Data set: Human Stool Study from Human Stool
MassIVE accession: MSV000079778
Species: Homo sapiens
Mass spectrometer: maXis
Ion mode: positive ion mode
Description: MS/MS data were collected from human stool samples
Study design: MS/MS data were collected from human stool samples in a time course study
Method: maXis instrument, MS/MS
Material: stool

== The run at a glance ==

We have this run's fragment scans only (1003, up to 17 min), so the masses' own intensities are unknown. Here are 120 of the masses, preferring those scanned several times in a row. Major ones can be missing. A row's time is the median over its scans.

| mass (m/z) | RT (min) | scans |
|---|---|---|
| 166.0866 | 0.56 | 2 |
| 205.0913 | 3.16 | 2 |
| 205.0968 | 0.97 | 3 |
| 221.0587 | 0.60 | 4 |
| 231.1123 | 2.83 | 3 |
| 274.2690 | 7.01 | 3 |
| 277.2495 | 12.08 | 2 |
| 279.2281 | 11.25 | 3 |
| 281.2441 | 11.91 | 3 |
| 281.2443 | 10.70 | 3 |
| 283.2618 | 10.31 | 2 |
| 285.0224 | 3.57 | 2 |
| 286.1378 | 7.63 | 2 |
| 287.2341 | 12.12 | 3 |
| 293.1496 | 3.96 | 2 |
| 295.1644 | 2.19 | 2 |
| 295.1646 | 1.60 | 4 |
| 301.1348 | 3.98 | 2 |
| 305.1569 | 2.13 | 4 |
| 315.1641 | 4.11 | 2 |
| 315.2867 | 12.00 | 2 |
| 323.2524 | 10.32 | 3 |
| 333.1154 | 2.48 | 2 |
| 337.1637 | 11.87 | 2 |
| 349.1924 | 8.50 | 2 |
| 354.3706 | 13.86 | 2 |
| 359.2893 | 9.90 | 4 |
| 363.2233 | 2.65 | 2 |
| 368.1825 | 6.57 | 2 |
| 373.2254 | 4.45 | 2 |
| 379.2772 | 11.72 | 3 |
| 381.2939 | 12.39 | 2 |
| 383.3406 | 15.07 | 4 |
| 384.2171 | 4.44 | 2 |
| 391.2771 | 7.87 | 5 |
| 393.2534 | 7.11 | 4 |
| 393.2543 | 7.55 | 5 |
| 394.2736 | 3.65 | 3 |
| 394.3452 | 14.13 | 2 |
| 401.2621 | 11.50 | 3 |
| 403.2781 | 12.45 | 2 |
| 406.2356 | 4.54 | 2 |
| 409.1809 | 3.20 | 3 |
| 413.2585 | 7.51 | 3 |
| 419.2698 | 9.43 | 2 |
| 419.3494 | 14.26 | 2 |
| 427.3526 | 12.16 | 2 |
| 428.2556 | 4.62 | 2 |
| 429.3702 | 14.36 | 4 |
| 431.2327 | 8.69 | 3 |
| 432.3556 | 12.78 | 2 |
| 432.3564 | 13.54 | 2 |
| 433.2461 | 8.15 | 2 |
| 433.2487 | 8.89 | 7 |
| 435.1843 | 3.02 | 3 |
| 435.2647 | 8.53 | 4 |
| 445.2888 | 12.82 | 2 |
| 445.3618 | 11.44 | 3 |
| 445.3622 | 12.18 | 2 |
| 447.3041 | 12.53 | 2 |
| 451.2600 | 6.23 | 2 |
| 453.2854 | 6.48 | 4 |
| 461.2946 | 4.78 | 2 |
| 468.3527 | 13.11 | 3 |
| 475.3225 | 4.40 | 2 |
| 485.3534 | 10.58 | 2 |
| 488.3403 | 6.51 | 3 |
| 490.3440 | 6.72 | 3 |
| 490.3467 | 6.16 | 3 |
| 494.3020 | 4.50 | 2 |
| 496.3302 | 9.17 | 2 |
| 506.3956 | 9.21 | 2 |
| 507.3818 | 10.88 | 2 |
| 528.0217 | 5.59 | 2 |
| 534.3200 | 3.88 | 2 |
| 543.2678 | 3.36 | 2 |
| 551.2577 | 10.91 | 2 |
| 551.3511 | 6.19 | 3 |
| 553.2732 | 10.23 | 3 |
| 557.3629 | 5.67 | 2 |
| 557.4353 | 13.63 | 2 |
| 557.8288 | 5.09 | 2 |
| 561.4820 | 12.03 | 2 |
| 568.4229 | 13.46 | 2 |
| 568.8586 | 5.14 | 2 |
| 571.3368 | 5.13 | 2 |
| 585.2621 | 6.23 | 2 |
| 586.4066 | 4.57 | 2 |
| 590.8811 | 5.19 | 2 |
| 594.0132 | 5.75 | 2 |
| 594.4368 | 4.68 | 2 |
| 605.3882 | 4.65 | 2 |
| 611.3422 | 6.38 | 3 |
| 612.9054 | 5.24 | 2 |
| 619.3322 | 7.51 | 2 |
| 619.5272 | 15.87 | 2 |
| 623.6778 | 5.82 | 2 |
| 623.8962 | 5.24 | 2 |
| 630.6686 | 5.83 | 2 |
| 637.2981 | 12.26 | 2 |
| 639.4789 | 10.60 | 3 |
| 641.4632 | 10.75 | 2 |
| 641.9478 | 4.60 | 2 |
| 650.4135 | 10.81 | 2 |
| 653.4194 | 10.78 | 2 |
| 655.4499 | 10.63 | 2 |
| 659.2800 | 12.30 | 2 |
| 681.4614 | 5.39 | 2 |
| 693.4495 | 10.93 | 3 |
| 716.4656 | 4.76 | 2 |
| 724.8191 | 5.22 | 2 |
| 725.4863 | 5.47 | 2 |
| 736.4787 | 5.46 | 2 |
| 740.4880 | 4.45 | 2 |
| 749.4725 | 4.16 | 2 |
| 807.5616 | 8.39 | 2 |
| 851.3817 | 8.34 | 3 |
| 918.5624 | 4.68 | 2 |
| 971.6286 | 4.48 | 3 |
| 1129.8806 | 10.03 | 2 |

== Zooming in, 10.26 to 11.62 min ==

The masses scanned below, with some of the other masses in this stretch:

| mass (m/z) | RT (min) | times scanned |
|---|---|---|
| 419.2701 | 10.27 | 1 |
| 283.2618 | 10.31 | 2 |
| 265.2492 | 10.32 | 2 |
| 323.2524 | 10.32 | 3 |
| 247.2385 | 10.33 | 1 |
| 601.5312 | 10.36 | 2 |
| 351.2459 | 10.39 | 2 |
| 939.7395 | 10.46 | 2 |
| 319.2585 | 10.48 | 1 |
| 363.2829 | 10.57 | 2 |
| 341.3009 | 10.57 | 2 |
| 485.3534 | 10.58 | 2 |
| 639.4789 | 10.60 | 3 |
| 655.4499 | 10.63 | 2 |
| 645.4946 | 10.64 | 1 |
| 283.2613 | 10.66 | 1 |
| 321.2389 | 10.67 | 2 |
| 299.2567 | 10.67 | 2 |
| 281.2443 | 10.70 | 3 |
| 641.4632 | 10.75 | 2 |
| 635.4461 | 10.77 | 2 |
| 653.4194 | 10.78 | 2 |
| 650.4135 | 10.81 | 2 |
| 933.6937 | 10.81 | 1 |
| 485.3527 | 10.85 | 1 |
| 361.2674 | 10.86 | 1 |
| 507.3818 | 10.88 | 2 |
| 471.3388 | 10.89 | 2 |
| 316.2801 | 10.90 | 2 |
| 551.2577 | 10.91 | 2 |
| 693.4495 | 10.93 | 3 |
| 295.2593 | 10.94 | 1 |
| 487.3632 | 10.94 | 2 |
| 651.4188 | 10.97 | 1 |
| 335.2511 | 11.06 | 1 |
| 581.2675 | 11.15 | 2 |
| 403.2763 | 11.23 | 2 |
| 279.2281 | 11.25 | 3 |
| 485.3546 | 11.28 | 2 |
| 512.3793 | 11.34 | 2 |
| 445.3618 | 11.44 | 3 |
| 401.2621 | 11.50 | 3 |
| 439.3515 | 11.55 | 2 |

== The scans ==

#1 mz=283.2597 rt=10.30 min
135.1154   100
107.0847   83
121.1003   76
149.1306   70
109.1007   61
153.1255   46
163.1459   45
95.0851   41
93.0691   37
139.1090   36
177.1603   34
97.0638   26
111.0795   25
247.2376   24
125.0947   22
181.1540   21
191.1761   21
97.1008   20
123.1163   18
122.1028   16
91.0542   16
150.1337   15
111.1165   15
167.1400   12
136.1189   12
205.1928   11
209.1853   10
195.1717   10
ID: Composition C18H35O2+; not identified further. Another ion of the same compound would help confirm this. (p = 0.98).
Assigned peaks: 91.0542 = C7H7+ | 93.0691 = C7H9+ | 95.0851 = C7H11+ | 97.0638 = C6H9O+ | 97.1008 = C7H13+ | 107.0847 = C8H11+ | 109.1007 = C8H13+ | 111.0795 = C7H11O+ | 111.1165 = C8H15+ | 121.1003 = C9H13+ | 123.1163 = C9H15+ | 125.0947 = C8H13O+ | 135.1154 = C10H15+ | 205.1928 = C15H25+

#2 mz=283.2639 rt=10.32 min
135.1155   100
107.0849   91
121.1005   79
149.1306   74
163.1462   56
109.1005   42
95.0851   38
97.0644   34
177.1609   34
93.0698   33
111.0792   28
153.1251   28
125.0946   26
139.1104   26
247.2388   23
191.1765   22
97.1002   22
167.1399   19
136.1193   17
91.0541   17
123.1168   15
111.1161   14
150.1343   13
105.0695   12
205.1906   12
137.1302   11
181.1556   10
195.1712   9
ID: Composition C18H35O2+; not identified further. Another ion of the same compound would help confirm this. (p = 0.98).
Assigned peaks: 91.0541 = C7H7+ | 93.0698 = C7H9+ | 95.0851 = C7H11+ | 97.0644 = C6H9O+ | 97.1002 = C7H13+ | 105.0695 = C8H9+ | 107.0849 = C8H11+ | 109.1005 = C8H13+ | 111.0792 = C7H11O+ | 111.1161 = C8H15+ | 121.1005 = C9H13+ | 123.1168 = C9H15+ | 125.0946 = C8H13O+ | 135.1155 = C10H15+ | 139.1104 = C9H15O+ | 149.1306 = C11H17+

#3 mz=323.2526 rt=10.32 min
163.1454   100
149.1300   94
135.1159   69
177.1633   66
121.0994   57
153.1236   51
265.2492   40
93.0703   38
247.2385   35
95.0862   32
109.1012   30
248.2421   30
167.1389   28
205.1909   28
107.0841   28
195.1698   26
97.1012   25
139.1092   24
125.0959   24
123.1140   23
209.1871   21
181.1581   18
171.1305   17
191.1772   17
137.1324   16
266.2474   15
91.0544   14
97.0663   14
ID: Best ion formula, uncertain: C18H36NaO3+. A better scan would help confirm this. (p = 0.69).
Possible structures for C18H36O3 [M+Na]+ (probability): 18-hydroxyoctadecanoic acid, O=C(O)CCCCCCCCCCCCCCCCCO 15% | 10(S)-Hydroxyoctadecanoic acid, CCCCCCCCC(O)CCCCCCCCC(=O)O 7% | 9-hydroxy-octadecanoate, CCCCCCCCCC(O)CCCCCCCC(=O)O 3% | other 75%
Assigned peaks: 91.0544 = C7H7+ | 93.0703 = C7H9+ | 95.0862 = C7H11+ | 97.0663 = C6H9O+ | 97.1012 = C7H13+ | 109.1012 = C8H13+ | 125.0959 = C8H13O+ | 137.1324 = C10H17+ | 139.1092 = C7H16NaO+ | 153.1236 = C8H18NaO+ | 167.1389 = C9H20NaO+ | 195.1698 = C11H24NaO+ | 209.1871 = C12H26NaO+ | 265.2492 = C16H34NaO+ (C2H2O2 lost)

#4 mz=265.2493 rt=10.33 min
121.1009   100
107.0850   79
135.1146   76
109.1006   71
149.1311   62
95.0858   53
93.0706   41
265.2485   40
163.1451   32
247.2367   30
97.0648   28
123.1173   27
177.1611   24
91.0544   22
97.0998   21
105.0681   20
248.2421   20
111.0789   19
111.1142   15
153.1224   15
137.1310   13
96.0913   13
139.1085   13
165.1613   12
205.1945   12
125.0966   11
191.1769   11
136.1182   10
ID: Composition C18H33O+; not identified further. A better scan would help confirm this. (p = 0.96).
Assigned peaks: 91.0544 = C7H7+ | 93.0706 = C7H9+ | 95.0858 = C7H11+ | 97.0648 = C6H9O+ | 97.0998 = C7H13+ | 105.0681 = C8H9+ | 107.0850 = C8H11+ | 109.1006 = C8H13+ | 111.0789 = C7H11O+ | 121.1009 = C9H13+ | 123.1173 = C9H15+ | 125.0966 = C8H13O+ | 137.1310 = C10H17+ | 149.1311 = C11H17+ | 205.1945 = C15H25+ (C3H8O lost)

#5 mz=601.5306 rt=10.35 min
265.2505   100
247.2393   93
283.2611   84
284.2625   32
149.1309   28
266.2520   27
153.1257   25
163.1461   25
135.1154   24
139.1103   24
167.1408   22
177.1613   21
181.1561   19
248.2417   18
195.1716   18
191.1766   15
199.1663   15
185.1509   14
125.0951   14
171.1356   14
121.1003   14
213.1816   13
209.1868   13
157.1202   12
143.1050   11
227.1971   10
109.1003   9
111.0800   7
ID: Unknown.

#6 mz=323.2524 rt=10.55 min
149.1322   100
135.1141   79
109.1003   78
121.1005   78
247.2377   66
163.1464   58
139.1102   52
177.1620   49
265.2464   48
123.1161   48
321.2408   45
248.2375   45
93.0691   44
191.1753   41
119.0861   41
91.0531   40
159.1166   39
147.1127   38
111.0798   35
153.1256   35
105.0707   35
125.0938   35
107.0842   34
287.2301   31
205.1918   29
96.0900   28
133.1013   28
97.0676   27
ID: Precursor loses 2 H2O to 287.2301. By mass alone: 119.0861 C9H11+. Candidate ion formulas, none certain: C15H35N2O5+, score 0.09.

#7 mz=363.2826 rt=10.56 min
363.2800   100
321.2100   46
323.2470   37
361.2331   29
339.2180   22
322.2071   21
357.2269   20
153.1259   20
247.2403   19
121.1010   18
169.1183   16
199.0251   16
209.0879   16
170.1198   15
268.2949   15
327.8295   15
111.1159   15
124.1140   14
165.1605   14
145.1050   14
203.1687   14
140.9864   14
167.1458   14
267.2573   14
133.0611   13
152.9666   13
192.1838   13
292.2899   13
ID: By mass alone: 124.1140 C8H14N+, 111.1159 C8H15+.

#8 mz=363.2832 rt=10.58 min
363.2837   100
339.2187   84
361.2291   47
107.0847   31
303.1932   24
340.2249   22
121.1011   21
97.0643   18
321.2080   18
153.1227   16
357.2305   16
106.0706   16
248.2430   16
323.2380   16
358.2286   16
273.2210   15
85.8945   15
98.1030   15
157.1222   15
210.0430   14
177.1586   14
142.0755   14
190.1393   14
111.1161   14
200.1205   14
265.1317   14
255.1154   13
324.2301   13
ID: Best ion formula, uncertain: C21H40NaO3+. Another ion of the same compound would help confirm this. Much of the strong signal is not assigned to this ion.

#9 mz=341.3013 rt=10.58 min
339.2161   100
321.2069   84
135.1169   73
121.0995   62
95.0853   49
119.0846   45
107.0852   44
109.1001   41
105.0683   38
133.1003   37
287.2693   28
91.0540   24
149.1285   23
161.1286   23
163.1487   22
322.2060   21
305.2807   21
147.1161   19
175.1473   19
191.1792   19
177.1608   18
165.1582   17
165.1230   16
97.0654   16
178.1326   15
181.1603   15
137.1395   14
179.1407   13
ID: Best ion formula, uncertain: C21H41O3+. A better scan would help confirm this. (p = 0.77).
Assigned peaks: 91.0540 = C7H7+ | 95.0853 = C7H11+ | 97.0654 = C6H9O+ | 105.0683 = C8H9+ | 107.0852 = C8H11+ | 109.1001 = C8H13+ | 119.0846 = C9H11+ | 121.0995 = C9H13+ | 133.1003 = C10H13+ | 135.1169 = C10H15+ | 147.1161 = C11H15+ | 163.1487 = C12H19+ | 175.1473 = C13H19+ | 181.1603 = C12H21O+ | 305.2807 = C21H37O+ (2 H2O lost)

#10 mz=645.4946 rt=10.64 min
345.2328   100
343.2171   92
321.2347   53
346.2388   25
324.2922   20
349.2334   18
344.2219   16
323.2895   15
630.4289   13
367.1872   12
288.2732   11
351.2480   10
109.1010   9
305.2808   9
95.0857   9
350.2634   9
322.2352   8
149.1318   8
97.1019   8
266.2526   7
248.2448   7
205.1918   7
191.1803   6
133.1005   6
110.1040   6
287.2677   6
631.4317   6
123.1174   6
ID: By mass alone: 123.1174 C9H15+, 97.1019 C7H13+.

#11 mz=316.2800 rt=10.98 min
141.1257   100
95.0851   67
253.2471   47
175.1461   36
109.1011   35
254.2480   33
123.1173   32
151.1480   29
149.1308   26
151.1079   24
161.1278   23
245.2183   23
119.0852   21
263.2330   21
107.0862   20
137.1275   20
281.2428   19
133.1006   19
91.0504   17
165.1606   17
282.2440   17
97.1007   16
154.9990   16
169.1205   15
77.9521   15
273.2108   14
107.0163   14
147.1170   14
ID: Precursor loses H2O + NH3 to 281.2428. By mass alone: 107.0862 C8H11+, 97.1007 C7H13+.

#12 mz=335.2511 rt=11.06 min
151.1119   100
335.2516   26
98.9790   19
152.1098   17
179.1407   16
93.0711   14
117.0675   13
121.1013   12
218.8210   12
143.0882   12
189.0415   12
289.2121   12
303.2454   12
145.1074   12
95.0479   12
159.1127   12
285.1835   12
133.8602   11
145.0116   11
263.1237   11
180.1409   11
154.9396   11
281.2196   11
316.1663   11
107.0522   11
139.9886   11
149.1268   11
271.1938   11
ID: Precursor loses C2H6O to 289.2121, 3 H2O to 281.2196. By mass alone: 149.1268 C6H17N2O2+, 93.0711 C7H9+.

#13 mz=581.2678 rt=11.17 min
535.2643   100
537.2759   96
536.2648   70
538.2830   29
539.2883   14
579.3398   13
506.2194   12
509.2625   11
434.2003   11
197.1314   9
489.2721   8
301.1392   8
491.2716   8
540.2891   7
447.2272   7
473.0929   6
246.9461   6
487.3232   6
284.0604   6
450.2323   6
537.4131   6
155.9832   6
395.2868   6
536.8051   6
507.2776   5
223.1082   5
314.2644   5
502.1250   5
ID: Precursor loses CO2 to 537.2759, CH2O2 to 535.2643. Candidate ion formulas, none certain: C28H41N2O11+, score 0.18.

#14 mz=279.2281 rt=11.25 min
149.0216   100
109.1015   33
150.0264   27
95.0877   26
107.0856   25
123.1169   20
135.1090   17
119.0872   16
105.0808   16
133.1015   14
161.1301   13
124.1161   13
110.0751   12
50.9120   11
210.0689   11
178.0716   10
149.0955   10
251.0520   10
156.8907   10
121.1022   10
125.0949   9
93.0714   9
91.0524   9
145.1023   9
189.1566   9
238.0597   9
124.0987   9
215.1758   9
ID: Composition C18H31O2+; not identified further. A better scan would help confirm this. Much of the strong signal is not assigned to this ion.

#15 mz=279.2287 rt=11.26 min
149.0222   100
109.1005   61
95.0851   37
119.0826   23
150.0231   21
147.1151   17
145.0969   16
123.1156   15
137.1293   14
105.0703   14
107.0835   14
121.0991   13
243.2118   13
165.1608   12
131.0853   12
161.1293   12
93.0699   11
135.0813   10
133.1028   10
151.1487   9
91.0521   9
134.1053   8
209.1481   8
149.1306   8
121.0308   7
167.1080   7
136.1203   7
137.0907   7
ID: Best ion formula, uncertain: C18H31O2+. A better scan would help confirm this. Much of the strong signal is not assigned to this ion.

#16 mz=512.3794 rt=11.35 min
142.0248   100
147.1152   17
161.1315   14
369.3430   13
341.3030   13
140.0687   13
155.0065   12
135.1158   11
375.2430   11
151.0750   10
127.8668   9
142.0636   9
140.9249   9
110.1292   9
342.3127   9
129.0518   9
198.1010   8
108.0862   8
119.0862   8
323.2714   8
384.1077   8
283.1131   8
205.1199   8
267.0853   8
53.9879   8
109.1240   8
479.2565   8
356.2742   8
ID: Best ion formula, uncertain: C29H55NO4P+. A better scan would help confirm this. (p = 0.67).
Assigned peaks: 119.0862 = C9H11+ | 135.1158 = C10H15+ | 147.1152 = C11H15+ | 161.1315 = C12H17+ | 323.2714 = C17H40O3P+

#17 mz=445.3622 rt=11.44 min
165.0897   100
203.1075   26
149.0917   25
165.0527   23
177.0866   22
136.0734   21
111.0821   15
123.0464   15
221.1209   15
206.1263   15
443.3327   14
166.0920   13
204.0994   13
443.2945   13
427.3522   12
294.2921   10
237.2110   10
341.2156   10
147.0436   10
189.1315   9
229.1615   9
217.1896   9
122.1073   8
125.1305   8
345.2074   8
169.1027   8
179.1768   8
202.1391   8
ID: Composition C29H49O3+; not identified further. A better scan would help confirm this. (p = 0.90).
Assigned peaks: 111.0821 = C7H11O+ | 147.0436 = C9H7O2+ | 165.0527 = C9H9O3+ | 165.0897 = C10H13O2+ | 169.1027 = C13H13+ | 203.1075 = C13H15O2+ | 427.3522 = C29H47O2+ (H2O lost)

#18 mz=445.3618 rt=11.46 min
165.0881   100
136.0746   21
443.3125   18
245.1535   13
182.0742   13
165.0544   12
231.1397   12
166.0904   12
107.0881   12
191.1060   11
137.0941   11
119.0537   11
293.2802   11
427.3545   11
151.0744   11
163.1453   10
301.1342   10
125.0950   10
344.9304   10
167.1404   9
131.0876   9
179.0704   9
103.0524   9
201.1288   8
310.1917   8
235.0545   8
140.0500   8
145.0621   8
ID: Best ion formula, uncertain: C29H49O3+. A better scan would help confirm this. Much of the strong signal is not assigned to this ion.

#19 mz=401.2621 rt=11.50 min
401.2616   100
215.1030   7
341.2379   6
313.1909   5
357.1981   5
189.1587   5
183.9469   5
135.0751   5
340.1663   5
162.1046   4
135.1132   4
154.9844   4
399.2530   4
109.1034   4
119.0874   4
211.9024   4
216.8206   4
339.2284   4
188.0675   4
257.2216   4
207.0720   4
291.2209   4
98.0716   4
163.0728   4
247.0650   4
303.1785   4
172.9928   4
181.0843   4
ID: Best ion formula, uncertain: C23H38NaO4+. A better scan would help confirm this.

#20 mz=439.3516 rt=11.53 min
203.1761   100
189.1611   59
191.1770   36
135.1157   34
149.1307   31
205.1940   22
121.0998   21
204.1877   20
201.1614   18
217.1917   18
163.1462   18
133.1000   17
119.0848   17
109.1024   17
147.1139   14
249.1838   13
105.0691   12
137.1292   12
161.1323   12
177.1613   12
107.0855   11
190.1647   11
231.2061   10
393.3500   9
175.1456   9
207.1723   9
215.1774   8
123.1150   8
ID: Composition C30H47O2+; not identified further. A better scan would help confirm this. Much of the strong signal is not assigned to this ion.

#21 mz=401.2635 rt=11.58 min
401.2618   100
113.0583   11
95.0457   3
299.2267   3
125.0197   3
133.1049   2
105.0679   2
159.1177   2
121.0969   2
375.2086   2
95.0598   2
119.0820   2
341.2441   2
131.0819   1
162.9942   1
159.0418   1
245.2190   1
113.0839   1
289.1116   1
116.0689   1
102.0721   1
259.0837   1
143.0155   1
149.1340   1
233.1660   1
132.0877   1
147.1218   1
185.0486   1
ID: Precursor loses C2H4O2 to 341.2441. By mass alone: 149.1340 C11H17+, 116.0689 C5H10NO2+.

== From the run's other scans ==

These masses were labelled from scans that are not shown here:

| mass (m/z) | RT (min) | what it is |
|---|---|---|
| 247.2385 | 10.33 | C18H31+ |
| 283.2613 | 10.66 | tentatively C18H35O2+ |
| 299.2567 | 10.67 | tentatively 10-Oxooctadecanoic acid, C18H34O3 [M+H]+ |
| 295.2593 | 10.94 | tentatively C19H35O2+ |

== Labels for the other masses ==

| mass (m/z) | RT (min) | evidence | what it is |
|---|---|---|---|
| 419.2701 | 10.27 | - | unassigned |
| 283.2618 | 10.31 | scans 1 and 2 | probably C18H35O2+ |
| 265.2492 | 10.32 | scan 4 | probably C18H33O+ |
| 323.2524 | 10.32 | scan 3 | tentatively C18H36NaO3+ |
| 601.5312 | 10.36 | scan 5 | unassigned |
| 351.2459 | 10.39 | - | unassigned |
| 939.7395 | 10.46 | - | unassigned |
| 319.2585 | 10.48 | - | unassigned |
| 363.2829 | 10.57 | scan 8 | tentatively C21H40NaO3+ (the spectrum may be mixed) |
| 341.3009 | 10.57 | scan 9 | tentatively C21H41O3+ |
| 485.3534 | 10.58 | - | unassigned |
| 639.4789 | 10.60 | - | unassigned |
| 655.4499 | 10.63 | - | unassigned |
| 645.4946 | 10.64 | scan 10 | unassigned |
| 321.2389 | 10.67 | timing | probably [M+Na]+ of the molecule that gives 299.2567 (tentatively 10-Oxooctadecanoic acid) |
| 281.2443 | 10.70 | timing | probably [M+H-H2O]+ of the molecule that gives 299.2567 (tentatively 10-Oxooctadecanoic acid) |
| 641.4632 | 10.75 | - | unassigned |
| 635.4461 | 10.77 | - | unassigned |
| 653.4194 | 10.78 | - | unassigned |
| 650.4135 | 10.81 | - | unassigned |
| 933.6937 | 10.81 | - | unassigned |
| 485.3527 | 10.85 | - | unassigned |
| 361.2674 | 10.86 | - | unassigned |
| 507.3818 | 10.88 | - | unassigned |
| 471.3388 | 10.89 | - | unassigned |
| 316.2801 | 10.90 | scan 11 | unassigned |
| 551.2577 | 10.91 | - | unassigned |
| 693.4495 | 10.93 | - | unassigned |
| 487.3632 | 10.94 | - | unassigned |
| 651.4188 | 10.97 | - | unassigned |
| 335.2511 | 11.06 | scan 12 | unassigned |
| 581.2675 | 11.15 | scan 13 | unassigned |
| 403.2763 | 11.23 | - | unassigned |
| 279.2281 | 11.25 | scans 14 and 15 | probably C18H31O2+ (the spectrum may be mixed) |
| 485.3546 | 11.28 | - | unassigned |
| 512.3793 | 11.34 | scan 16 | tentatively C29H55NO4P+ |
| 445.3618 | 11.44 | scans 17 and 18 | probably C29H49O3+ |
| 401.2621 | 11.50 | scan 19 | tentatively C23H38NaO4+ |
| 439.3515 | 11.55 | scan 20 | probably C30H47O2+ (the spectrum may be mixed) |

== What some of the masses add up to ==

- At 10.67 min, 3 masses probably come from one molecule, tentatively 10-Oxooctadecanoic acid (C18H34O3): 299.2567 [M+H]+, 321.2389 [M+Na]+ and 281.2443 [M+H-H2O]+.